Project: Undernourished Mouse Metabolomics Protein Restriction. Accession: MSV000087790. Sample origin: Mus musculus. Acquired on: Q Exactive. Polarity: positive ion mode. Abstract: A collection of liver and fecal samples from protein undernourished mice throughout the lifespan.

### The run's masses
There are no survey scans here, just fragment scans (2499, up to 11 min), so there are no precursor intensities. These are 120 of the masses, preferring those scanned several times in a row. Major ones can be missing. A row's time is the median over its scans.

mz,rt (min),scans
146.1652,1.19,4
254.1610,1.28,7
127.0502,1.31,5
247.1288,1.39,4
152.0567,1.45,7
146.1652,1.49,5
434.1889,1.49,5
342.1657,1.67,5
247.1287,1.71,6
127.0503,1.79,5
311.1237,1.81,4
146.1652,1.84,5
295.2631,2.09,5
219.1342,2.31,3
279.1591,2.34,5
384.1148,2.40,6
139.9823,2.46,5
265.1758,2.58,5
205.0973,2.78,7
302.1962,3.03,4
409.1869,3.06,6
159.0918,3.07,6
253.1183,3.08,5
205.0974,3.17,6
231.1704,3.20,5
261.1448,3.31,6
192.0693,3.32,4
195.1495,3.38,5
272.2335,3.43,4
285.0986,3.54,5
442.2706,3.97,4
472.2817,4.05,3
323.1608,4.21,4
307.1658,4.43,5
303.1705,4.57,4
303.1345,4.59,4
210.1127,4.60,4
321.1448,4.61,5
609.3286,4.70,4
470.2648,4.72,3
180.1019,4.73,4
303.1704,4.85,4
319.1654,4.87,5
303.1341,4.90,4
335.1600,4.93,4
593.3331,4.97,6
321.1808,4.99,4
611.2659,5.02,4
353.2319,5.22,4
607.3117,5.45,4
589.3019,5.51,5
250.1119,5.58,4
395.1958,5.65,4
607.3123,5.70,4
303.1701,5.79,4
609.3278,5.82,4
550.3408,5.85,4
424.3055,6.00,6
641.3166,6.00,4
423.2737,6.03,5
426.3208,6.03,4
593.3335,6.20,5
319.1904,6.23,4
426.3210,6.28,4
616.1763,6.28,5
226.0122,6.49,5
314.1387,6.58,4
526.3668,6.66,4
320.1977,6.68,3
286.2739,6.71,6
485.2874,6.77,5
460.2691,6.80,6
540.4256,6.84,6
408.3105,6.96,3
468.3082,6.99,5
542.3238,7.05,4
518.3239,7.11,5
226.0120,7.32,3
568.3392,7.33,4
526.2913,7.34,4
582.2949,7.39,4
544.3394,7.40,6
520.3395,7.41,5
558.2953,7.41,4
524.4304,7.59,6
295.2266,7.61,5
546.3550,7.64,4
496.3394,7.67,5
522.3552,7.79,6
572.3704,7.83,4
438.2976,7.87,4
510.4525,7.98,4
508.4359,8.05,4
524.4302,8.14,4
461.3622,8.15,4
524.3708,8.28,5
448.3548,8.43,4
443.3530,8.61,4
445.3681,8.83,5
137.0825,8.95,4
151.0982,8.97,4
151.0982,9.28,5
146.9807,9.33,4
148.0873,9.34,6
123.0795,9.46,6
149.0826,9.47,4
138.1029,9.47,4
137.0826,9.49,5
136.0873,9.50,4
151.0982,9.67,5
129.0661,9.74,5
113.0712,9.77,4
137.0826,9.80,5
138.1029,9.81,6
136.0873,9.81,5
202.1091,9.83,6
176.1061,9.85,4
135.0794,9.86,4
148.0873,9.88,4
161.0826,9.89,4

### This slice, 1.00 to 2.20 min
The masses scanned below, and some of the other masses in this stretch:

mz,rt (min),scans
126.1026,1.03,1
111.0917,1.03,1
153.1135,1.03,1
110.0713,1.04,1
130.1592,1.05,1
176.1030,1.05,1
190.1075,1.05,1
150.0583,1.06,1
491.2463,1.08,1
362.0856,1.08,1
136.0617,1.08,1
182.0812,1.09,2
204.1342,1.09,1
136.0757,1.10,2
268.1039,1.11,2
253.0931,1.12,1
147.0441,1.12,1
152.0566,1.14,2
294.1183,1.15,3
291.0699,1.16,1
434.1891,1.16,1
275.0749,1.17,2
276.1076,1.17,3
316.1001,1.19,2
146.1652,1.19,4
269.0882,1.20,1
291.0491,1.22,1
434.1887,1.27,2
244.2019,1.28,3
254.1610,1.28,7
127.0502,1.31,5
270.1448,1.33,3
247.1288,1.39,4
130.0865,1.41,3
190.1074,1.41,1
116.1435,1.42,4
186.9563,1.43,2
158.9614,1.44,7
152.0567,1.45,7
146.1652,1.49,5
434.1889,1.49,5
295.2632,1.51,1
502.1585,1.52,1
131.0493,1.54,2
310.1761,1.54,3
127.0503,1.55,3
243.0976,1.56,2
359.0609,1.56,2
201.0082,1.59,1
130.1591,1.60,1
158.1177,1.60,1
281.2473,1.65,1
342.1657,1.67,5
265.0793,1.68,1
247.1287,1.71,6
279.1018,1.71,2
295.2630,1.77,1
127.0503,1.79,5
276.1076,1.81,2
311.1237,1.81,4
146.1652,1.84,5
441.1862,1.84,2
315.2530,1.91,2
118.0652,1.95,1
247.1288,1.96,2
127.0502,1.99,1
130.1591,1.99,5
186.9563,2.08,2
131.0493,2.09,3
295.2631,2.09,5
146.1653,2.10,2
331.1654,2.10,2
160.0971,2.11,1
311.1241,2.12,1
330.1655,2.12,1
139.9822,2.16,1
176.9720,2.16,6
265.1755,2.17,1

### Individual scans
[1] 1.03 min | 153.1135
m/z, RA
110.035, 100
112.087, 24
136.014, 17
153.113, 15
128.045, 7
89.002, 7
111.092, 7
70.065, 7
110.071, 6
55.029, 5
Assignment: Ion formula probably C7H13N4+.

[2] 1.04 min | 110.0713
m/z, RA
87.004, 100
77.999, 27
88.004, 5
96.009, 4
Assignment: Ion formula C5H8N3+; adduct and structure open. A better scan would help confirm this. Much of the strong signal is not assigned to this ion.

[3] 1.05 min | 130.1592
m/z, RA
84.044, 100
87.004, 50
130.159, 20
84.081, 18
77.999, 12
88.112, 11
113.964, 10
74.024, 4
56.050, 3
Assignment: Ion formula probably C8H20N+. A better scan would help confirm this. Much of the strong signal is not assigned to this ion.

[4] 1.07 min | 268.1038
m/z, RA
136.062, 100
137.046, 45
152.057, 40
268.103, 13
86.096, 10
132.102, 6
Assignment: Likely Adenosine, Nc1ncnc2c1ncn2C1OC(CO)C(O)C1O (C10H13N5O4, [M+H]+). Confidence 0.79.
Ranked candidates for C10H13N5O4 [M+H]+:
Adenosine, Nc1ncnc2c1ncn2C1OC(CO)C(O)C1O, p=0.79
not listed, p=0.21
Peaks:
136.062 C5H6N5+ protonated adenine
137.046 C5H5N4O+ loss of C5H9NO3
152.057 C5H6N5O+ loss of C5H8O3
268.103 precursor

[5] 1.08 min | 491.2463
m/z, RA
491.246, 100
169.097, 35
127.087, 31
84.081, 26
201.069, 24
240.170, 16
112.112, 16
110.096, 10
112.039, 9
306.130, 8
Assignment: Small ions: 112.112 C7H14N+, 112.039 C5H6NO2+, 110.096 C7H12N+, 84.081 C5H10N+. No confident formula. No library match.

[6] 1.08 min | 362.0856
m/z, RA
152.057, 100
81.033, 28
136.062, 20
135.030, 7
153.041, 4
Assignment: C11H17N5O7P+; most likely C11H16N5O7P as [M+H]+. No structure assigned. Confidence 0.98.
Ranked candidates for C11H16N5O7P [M+H]+:
COP(=O)(O)OCC1OC(n2cnc3c(=O)[nH]c(N)nc32)CC1O, p=0.17
COC1CC(n2cnc3c(=O)[nH]c(N)nc32)OC1COP(=O)(O)O, p=0.06
not listed, p=0.77
Peaks:
81.033 C5H5O+
135.030 C5H3N4O+
136.062 C5H6N5+
152.057 C5H6N5O+
153.041 C5H5N4O2+

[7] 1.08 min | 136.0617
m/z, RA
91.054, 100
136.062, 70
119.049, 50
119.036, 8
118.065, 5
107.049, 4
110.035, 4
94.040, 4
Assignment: Ion formula C5H6N5+; adduct and structure open. Much of the strong signal is not assigned to this ion.

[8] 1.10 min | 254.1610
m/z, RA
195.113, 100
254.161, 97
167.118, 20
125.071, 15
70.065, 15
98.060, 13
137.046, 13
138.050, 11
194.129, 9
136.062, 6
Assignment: [M+H]+ of C11H19N5O2; a weak lead is Verpacamide A, NC(N)=NCCCC1NC(=O)C2CCCN2C1=O or something close to it. Confidence 0.58.
Peaks:
70.065 C4H8N+ loss of C7H12N4O2
98.060 C5H8NO+ loss of C6H12N4O
125.071 C6H9N2O+ loss of C5H11N3O
136.062 C5H6N5+ loss of C6H14O2
137.046 C5H5N4O+ loss of C6H15NO
167.118 C9H15N2O+ loss of C2H5N3O
194.129 C10H16N3O+ loss of CH4N2O
195.113 C10H15N2O2+ loss of CH5N3
254.161 precursor

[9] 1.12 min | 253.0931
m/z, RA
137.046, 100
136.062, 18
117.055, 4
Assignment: [M+H]+ of Deoxyinosine (C10H12N4O4); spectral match. O=c1nc[nH]c2c1ncn2C1CC(O)C(CO)O1 No standard was run, so an isomer is possible.
Peaks:
117.055 C5H9O3+ (piece *C1CC(O)C(CO)O1)
137.046 C5H5N4O+ (piece *n1cnc2c(=O)nc[nH]c21)

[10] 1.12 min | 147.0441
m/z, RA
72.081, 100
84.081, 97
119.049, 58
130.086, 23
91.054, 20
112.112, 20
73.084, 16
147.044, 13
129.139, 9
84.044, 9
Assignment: Losses from the precursor: CO to 119.049. Small ions: 91.054 C7H7+, 84.081 C5H10N+, 84.044 C4H6NO+, 72.081 C4H10N+. No confident formula. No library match.

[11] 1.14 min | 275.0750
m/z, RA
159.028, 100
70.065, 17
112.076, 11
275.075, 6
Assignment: Elutes with scan 9, and together they fit one molecule, C10H12N4O4, as [M+H]+ there and [M+Na]+ here. Tentatively Deoxyinosine, O=c1[nH]cnc2c1ncn2C1CC(O)C(CO)O1 (C10H12N4O4, [M+Na]+). Confidence 0.59.
Ranked candidates for C10H12N4O4 [M+Na]+:
Deoxyinosine, O=c1[nH]cnc2c1ncn2C1CC(O)C(CO)O1, p=0.59
not listed, p=0.41
Peaks:
70.065 C4H8N+
112.076 C6H10NO+ loss of C4H2N3NaO3
159.028 C5H4N4NaO+ loss of C5H8O3
275.075 precursor

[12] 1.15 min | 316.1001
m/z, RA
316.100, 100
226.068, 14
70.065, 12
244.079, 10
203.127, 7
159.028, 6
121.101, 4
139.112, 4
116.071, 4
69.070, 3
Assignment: Tentatively N-Acetylmuramic Acid, CC(=O)NC1C(O)OC(CO)C(O)C1OC(C)C(=O)O (C11H19NO8, [M+Na]+). Confidence 0.61. Class: Organooxygen compounds.
Ranked candidates for C11H19NO8 [M+Na]+:
N-Acetylmuramic Acid, CC(=O)NC1C(O)OC(CO)C(O)C1OC(C)C(=O)O, p=0.81
not listed, p=0.19
Peaks:
69.070 C5H9+
70.065 C4H8N+
116.071 C5H10NO2+
121.101 C9H13+ loss of C2H6NNaO8
139.112 C9H15O+ loss of C2H4NNaO7
159.028 C6H7O5+ loss of C5H12NNaO3
203.127 C10H19O4+ loss of CNNaO4
226.068 C8H13NNaO5+ loss of C3H6O3
244.079 C8H15NNaO6+ loss of C3H4O2
316.100 precursor

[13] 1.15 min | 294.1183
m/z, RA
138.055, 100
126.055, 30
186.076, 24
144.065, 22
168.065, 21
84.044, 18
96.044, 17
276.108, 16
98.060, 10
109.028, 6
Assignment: Appears at about the same time as scan 12, and the two masses fit one molecule, C11H19NO8, as [M+Na]+ there and [M+H]+ here. Level 2: N-Acetylmuramic Acid | C11H19NO8 | [M+H]+ | CC(=O)NC1C(O)OC(CO)C(O)C1OC(C)C(=O)O.
Peaks:
84.044 C4H6NO+
96.044 C5H6NO+ loss of C6H14O7
98.060 C5H8NO+ loss of C6H12O7
109.028 C6H5O2+
126.055 C6H8NO2+ loss of C5H12O6
138.055 C7H8NO2+
144.065 C6H10NO3+ loss of C5H10O5
168.065 C8H10NO3+
186.076 C8H12NO4+ loss of C3H8O4
276.108 C11H18NO7+ loss of H2O

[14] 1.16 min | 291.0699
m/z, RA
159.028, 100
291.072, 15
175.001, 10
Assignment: Likely Inosine, O=c1nc[nH]c2c1ncn2C1OC(CO)C(O)C1O (C10H12N4O5, [M+Na]+). Confidence 0.81.
Ranked candidates for C10H12N4O5 [M+Na]+:
Inosine, O=c1nc[nH]c2c1ncn2C1OC(CO)C(O)C1O, p=0.81
not listed, p=0.19
Peaks:
159.028 C5H4N4NaO+ loss of C5H8O4
291.072 precursor

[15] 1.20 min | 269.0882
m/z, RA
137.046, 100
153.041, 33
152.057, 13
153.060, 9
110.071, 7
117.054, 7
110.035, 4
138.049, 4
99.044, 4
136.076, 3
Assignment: Comes out with scan 14, and the two masses fit one molecule, C10H12N4O5, as [M+Na]+ there and [M+H]+ here. Tentatively Inosine, O=c1nc[nH]c2c1ncn2C1OC(CO)C(O)C1O (C10H12N4O5, [M+H]+). Confidence 0.67.
Ranked candidates for C10H12N4O5 [M+H]+:
Inosine, O=c1nc[nH]c2c1ncn2C1OC(CO)C(O)C1O, p=0.67
Allopurinol riboside, OCC1OC(n2ncc3c(O)ncnc32)C(O)C1O, p=0.04
not listed, p=0.29
Peaks:
110.035 C4H4N3O+ loss of C6H9NO4
110.071 C5H8N3+ loss of C5H5NO5
117.054 C5H9O3+ loss of C5H4N4O2
137.046 C5H5N4O+ loss of C5H8O4
153.041 C5H5N4O2+ loss of C5H8O3

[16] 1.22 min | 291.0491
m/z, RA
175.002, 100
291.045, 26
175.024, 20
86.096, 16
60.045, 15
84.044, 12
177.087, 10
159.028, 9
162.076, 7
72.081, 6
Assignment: Tentatively Deoxyinosine, O=c1[nH]cnc2c1ncn2C1CC(O)C(CO)O1 (C10H12N4O4, [M+K]+). Another ion of the same compound would help confirm this. Confidence 0.58.
Peaks:
60.045 C2H6NO+
72.081 C4H10N+
84.044 C4H6NO+
291.045 precursor

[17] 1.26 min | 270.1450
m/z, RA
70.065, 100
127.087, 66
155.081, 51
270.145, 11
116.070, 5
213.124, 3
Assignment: Likely Gly-Pro-Pro, NCC(=O)N1CCCC1C(=O)N1CCCC1C(=O)O or a close isomer (C12H19N3O4, [M+H]+). Confidence 0.81.
Peaks:
70.065 C4H8N+
116.070 C5H10NO2+ loss of C7H10N2O2
127.087 C6H11N2O+ loss of C6H9NO3
155.081 C7H11N2O2+ loss of C5H9NO2
270.145 precursor

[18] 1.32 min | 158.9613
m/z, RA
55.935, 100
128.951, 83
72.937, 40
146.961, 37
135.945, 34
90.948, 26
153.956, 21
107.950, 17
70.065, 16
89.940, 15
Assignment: Likely salt cluster ion. Confidence 0.80.

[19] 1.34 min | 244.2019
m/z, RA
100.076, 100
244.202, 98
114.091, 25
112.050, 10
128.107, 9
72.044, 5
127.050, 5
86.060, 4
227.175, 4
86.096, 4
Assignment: C12H26N3O2+; most likely C12H25N3O2 as [M+H]+. No structure assigned. Confidence 0.89. Class: Carboxylic acids and derivatives. A better scan would help confirm this.
Ranked candidates for C12H25N3O2 [M+H]+:
CCC(=O)NCCCCNCCCNC(C)=O (in silico), p=0.10
CCC(=O)NCCCNCCCCNC(C)=O (in silico), p=0.04
not listed, p=0.86
Peaks:
72.044 C3H6NO+ loss of C9H20N2O
100.076 C5H10NO+ loss of C7H16N2O
112.050 C4H6N3O+
114.091 C6H12NO+ loss of C6H14N2O
127.050 C5H7N2O2+
128.107 C7H14NO+ loss of C5H12N2O
244.202 precursor

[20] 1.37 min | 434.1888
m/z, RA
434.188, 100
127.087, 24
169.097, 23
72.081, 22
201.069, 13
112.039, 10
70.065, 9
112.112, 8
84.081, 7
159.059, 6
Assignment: Ion formula probably C17H32N5O4S2+. Confidence 0.64.
Peaks:
70.065 C4H8N+
72.081 C4H10N+
84.081 C5H10N+
112.039 C5H6NO2+
112.112 C7H14N+
127.087 C6H11N2O+
159.059 C6H11N2OS+
169.097 C8H13N2O2+
434.188 precursor

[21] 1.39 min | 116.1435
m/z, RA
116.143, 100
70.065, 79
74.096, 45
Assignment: C7H18N+; most likely C7H17N as [M+H]+. No structure assigned.

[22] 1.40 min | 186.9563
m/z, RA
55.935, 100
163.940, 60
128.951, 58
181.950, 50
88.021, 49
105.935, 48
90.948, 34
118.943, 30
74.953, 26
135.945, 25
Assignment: Likely inorganic or metal-containing ion. Confidence 0.80.

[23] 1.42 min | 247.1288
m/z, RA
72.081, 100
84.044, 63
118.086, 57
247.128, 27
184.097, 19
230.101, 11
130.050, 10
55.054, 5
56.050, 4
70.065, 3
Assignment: Likely gamma-glutamylvaline, CC(C)C(NC(=O)CCC(N)C(=O)O)C(=O)O (C10H18N2O5, [M+H]+). Confidence 0.71. Class: Carboxylic acids and derivatives.
Ranked candidates for C10H18N2O5 [M+H]+:
gamma-glutamylvaline, CC(C)C(NC(=O)CCC(N)C(=O)O)C(=O)O, p=0.71
2-amino-5-[[(1S)-1-carboxybutyl]amino]-5-oxopentanoic acid, CCCC(NC(=O)CCC(N)C(=O)O)C(=O)O, p=0.04
not listed, p=0.25
Peaks:
55.054 C4H7+ loss of C6H12N2O5
72.081 C4H10N+ valine immonium
84.044 C4H6NO+ loss of C6H13NO4
118.086 C5H12NO2+ (piece *NC(C(=O)O)C(C)C)
130.050 C5H8NO3+ (piece *C(=O)CCC(N)C(=O)O)
184.097 C9H14NO3+ loss of CH5NO2
230.101 C10H16NO5+ loss of NH3
247.128 precursor

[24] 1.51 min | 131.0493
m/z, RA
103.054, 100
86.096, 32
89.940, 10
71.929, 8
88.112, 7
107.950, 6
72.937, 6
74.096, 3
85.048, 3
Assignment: Losses from the precursor: CO to 103.054. Small ions: 103.054 C8H7+. No confident formula. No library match.

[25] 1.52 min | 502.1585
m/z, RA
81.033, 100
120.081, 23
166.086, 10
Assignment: Small ions: 120.081 C8H10N+. Ranked ion formulas (unconfirmed): C20H29N3O10P+ 0.13. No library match.

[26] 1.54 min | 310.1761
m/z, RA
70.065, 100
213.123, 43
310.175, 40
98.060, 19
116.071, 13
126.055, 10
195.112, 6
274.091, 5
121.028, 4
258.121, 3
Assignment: Likely Pro-Pro-Pro, O=C(O)C1CCCN1C(=O)C1CCCN1C(=O)C1CCCN1 or a close isomer (C15H23N3O4, [M+H]+). Confidence 0.79. Class: Polypeptides.
Peaks:
70.065 C4H8N+
98.060 C5H8NO+
116.071 C5H10NO2+ loss of C10H14N2O2
126.055 C6H8NO2+ loss of C9H16N2O2
195.112 C10H15N2O2+ loss of C5H9NO2
213.123 C10H17N2O3+ loss of C5H7NO
310.175 precursor

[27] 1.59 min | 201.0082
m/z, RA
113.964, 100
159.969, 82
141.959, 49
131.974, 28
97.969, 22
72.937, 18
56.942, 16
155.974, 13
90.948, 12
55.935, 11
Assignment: Likely inorganic or metal-containing ion. Confidence 0.80.

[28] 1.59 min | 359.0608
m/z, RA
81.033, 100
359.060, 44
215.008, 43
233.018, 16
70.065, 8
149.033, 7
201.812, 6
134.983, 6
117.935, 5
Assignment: [M+Na]+ of C11H17N2O8P; a weak lead is COP(=O)(O)OCC1OC(n2cc(C)c(=O)[nH]c2=O)CC1O or something close to it. Confidence 0.52.
Ranked candidates for C11H17N2O8P [M+Na]+:
COP(=O)(O)OCC1OC(n2cc(C)c(=O)[nH]c2=O)CC1O, p=0.21
Cc1cn(C2CC(O)C(COCP(=O)(O)O)O2)c(=O)[nH]c1=O, p=0.08
Cc1cn(C2CC(O)C(C)(OCP(=O)(O)O)O2)c(=O)[nH]c1=O, p=0.04
not listed, p=0.67
Peaks:
70.065 C4H8N+
81.033 C5H5O+
134.983 CH5NaO4P+
359.060 precursor

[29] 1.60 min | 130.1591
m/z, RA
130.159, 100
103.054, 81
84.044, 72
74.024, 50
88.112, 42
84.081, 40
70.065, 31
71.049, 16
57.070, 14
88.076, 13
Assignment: Ion formula probably C8H20N+. Much of the strong signal is not assigned to this ion.

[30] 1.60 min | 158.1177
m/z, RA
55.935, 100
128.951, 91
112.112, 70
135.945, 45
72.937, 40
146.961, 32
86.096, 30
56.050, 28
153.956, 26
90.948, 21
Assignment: Ion formula C8H16NO2+; adduct and structure open. A better scan would help confirm this. Much of the strong signal is not assigned to this ion.

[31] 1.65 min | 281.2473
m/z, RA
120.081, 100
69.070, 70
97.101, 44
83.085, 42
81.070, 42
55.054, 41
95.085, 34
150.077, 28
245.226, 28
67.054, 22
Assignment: Losses from the precursor: 2 H2O to 245.226. Small ions: 97.101 C7H13+, 95.085 C7H11+, 83.085 C6H11+, 81.070 C6H9+, 69.070 C5H9+, 67.054 C5H7+, 55.054 C4H7+. No confident formula. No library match.

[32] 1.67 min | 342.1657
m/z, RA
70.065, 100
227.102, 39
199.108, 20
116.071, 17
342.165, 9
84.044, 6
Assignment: Likely Pro-Glu-Pro, O=C(O)CCC(NC(=O)C1CCCN1)C(=O)N1CCCC1C(=O)O or a close isomer (C15H23N3O6, [M+H]+). Confidence 0.72.
Peaks:
70.065 C4H8N+
84.044 C4H6NO+
116.071 C5H10NO2+
199.108 C9H15N2O3+ loss of C6H9NO3
227.102 C10H15N2O4+ loss of C5H9NO2
342.165 precursor

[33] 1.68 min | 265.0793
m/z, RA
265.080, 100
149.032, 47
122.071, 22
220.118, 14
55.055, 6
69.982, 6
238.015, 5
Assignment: Ion formula probably C10H14N2NaO5+. Confidence 0.62.
Ranked candidates for C10H14N2O5 [M+Na]+:
Thymidine, Cc1cn(C2CC(O)C(CO)O2)c(=O)[nH]c1=O, p=0.30
not listed, p=0.70
Peaks:
55.055 C4H7+
149.032 C5H6N2NaO2+ loss of C5H8O3
265.080 precursor

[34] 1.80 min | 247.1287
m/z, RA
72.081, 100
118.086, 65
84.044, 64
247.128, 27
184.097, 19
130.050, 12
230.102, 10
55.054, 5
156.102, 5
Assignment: Likely gamma-glutamylvaline, CC(C)C(NC(=O)CCC(N)C(=O)O)C(=O)O (C10H18N2O5, [M+H]+). Confidence 0.71.
Ranked candidates for C10H18N2O5 [M+H]+:
gamma-glutamylvaline, CC(C)C(NC(=O)CCC(N)C(=O)O)C(=O)O, p=0.71
2-amino-5-[[(1S)-1-carboxybutyl]amino]-5-oxopentanoic acid, CCCC(NC(=O)CCC(N)C(=O)O)C(=O)O, p=0.04
not listed, p=0.25
Peaks:
55.054 C4H7+ loss of C6H12N2O5
72.081 C4H10N+ valine immonium
84.044 C4H6NO+ loss of C6H13NO4
118.086 C5H12NO2+ (piece *NC(C(=O)O)C(C)C)
130.050 C5H8NO3+ (piece *C(=O)CCC(N)C(=O)O)
156.102 C8H14NO2+ loss of C2H5NO3
184.097 C9H14NO3+ loss of CH5NO2
230.102 C10H16NO5+ loss of NH3
247.128 precursor

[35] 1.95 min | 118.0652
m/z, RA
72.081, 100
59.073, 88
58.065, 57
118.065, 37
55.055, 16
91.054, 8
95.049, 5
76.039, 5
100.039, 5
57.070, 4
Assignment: Ion formula C8H8N+; adduct and structure open.

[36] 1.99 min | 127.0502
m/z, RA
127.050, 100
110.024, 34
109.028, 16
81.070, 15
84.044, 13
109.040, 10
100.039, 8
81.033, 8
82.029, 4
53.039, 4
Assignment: Likely Thymine, Cc1cnc(O)nc1O (C5H6N2O2, [M+H]+). Confidence 0.87.
Ranked candidates for C5H6N2O2 [M+H]+:
Thymine, Cc1cnc(O)nc1O, p=0.87
not listed, p=0.13
Peaks:
53.039 C4H5+ loss of CH2N2O2
82.029 C4H4NO+ loss of CH3NO
84.044 C4H6NO+ loss of HNCO
100.039 C4H6NO2+ loss of HCN
109.040 C5H5N2O+ loss of H2O
110.024 C5H4NO2+ loss of NH3
127.050 precursor

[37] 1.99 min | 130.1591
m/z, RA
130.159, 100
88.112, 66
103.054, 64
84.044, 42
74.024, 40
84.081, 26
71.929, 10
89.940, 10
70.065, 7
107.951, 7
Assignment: Ion formula probably C8H20N+. Much of the strong signal is not assigned to this ion.

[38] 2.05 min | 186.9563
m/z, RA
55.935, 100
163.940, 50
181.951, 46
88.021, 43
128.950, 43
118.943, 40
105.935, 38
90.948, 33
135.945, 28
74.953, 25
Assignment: Likely inorganic or metal-containing ion. Confidence 0.80.

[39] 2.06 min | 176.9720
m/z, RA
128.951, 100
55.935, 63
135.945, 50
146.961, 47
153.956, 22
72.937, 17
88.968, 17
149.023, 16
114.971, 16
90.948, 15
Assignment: Likely inorganic or metal-containing ion. Confidence 0.80.

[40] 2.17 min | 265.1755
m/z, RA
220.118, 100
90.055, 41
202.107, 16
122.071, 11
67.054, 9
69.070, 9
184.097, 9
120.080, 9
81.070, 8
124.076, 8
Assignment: C11H25N2O5+; most likely C11H21NO5 as [M+NH4]+. No structure assigned. Confidence 0.82. Class: Carboxylic acids and derivatives.
Ranked candidates for C11H21NO5 [M+NH4]+:
CCOC(=O)CCNC(=O)C(O)C(C)(C)CO, p=0.17
CCOCC(C)(C)C(O)C(=O)NCCC(=O)O, p=0.04
not listed, p=0.79
Peaks:
67.054 C5H7+
69.070 C5H9+ loss of C6H16N2O5
81.070 C6H9+
90.055 C3H8NO2+ loss of C8H17NO3
120.080 C8H10N+
124.076 C7H10NO+
184.097 C9H14NO3+
202.107 C9H16NO4+
220.118 C9H18NO5+ loss of C2H7N

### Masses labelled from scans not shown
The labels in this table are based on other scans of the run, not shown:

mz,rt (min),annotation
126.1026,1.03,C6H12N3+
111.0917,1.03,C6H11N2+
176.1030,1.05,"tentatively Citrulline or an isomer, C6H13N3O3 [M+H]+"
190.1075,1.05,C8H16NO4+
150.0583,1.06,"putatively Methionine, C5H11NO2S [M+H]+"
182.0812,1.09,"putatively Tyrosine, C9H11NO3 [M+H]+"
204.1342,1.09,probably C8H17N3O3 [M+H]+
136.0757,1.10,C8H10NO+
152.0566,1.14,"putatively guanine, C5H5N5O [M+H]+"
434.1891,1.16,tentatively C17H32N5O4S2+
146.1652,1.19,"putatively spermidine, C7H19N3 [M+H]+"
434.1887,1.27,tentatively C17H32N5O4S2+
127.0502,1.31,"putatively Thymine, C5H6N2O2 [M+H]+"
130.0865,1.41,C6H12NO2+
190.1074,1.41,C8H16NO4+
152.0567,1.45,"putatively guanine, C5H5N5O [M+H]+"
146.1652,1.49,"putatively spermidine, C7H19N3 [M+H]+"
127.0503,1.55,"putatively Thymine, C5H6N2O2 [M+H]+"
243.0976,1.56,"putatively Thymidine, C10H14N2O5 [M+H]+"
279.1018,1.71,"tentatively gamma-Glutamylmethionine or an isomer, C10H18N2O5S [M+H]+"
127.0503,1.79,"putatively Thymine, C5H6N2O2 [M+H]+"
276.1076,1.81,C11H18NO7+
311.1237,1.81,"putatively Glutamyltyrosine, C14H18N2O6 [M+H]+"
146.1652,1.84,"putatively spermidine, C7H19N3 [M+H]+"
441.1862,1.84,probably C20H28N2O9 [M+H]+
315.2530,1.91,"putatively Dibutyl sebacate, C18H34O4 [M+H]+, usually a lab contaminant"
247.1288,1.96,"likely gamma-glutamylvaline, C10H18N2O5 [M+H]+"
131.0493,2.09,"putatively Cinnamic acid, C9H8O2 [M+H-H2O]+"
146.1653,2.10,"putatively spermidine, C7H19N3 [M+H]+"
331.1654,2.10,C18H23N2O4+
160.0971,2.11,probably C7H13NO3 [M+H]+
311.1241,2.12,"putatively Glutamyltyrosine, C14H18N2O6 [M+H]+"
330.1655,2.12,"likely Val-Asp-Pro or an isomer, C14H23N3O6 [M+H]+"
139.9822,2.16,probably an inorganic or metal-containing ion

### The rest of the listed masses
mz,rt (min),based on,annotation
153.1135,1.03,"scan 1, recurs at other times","tentatively C7H13N4+ (perhaps background, or a peak's tail)"
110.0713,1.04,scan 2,probably C5H8N3+ (the spectrum may be mixed)
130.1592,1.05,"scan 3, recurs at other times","tentatively C8H20N+ (the spectrum may be mixed) (perhaps background, or a peak's tail)"
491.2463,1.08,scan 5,unknown
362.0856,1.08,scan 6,probably C11H16N5O7P [M+H]+
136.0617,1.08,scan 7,probably C5H6N5+ (the spectrum may be mixed)
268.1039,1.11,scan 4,"likely Adenosine, C10H13N5O4 [M+H]+"
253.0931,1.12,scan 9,"putatively Deoxyinosine, C10H12N4O4 [M+H]+"
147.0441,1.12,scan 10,unknown
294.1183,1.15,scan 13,"putatively N-Acetylmuramic Acid, C11H19NO8 [M+H]+"
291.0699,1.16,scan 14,"likely Inosine, C10H12N4O5 [M+Na]+"
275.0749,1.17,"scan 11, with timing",probably [M+Na]+ of the molecule that gives 253.0931 (putatively Deoxyinosine)
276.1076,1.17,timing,probably [M+H-H2O]+ of the molecule that gives 294.1183 (putatively N-Acetylmuramic Acid)
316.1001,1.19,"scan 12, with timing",probably [M+Na]+ of the molecule that gives 294.1183 (putatively N-Acetylmuramic Acid)
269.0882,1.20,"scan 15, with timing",probably [M+H]+ of the molecule that gives 291.0699 (likely Inosine)
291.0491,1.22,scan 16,"tentatively Deoxyinosine, C10H12N4O4 [M+K]+"
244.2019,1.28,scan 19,probably C12H25N3O2 [M+H]+
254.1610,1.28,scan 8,"tentatively Verpacamide A or an isomer, C11H19N5O2 [M+H]+"
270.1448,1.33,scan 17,"likely Gly-Pro-Pro or an isomer, C12H19N3O4 [M+H]+"
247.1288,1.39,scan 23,"likely gamma-glutamylvaline, C10H18N2O5 [M+H]+"
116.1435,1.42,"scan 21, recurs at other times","probably C7H17N [M+H]+ (perhaps background, or a peak's tail)"
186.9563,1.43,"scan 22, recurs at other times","probably an inorganic or metal-containing ion (perhaps background, or a peak's tail)"
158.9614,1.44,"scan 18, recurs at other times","probably a salt cluster ion (perhaps background, or a peak's tail)"
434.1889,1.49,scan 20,tentatively C17H32N5O4S2+
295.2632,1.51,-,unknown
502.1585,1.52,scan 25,unknown
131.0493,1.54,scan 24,unknown
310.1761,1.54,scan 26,"likely Pro-Pro-Pro or an isomer, C15H23N3O4 [M+H]+"
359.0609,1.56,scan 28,"tentatively COP(=O)(O)OCC1OC(n2cc(C)c(=O)[nH]c2=O)CC1O or an isomer, C11H17N2O8P [M+Na]+"
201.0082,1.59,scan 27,probably an inorganic or metal-containing ion
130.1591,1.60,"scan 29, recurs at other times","tentatively C8H20N+ (the spectrum may be mixed) (perhaps background, or a peak's tail)"
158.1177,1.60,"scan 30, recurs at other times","probably C8H16NO2+ (the spectrum may be mixed) (perhaps background, or a peak's tail)"
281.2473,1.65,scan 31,unknown
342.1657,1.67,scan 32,"likely Pro-Glu-Pro or an isomer, C15H23N3O6 [M+H]+"
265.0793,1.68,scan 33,tentatively C10H14N2NaO5+
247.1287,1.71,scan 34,"likely gamma-glutamylvaline, C10H18N2O5 [M+H]+"
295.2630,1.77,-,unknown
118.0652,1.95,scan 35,probably C8H8N+
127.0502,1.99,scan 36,"likely Thymine, C5H6N2O2 [M+H]+"
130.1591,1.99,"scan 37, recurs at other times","tentatively C8H20N+ (the spectrum may be mixed) (perhaps background, or a peak's tail)"
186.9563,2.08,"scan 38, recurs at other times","probably an inorganic or metal-containing ion (perhaps background, or a peak's tail)"
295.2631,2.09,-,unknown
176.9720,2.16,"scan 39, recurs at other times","probably an inorganic or metal-containing ion (perhaps background, or a peak's tail)"
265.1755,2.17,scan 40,probably C11H21NO5 [M+NH4]+

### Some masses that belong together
- At 1.12 min, 2 masses probably come from one molecule, putatively Deoxyinosine (C10H12N4O4): 253.0931 [M+H]+ and 275.0749 [M+Na]+.
- At 1.15 min, 3 masses probably come from one molecule, putatively N-Acetylmuramic Acid (C11H19NO8): 294.1183 [M+H]+, 316.1001 [M+Na]+ and 276.1076 [M+H-H2O]+.
- At 1.16 min, 2 masses probably come from one molecule, likely Inosine (C10H12N4O5): 291.0699 [M+Na]+ and 269.0882 [M+H]+.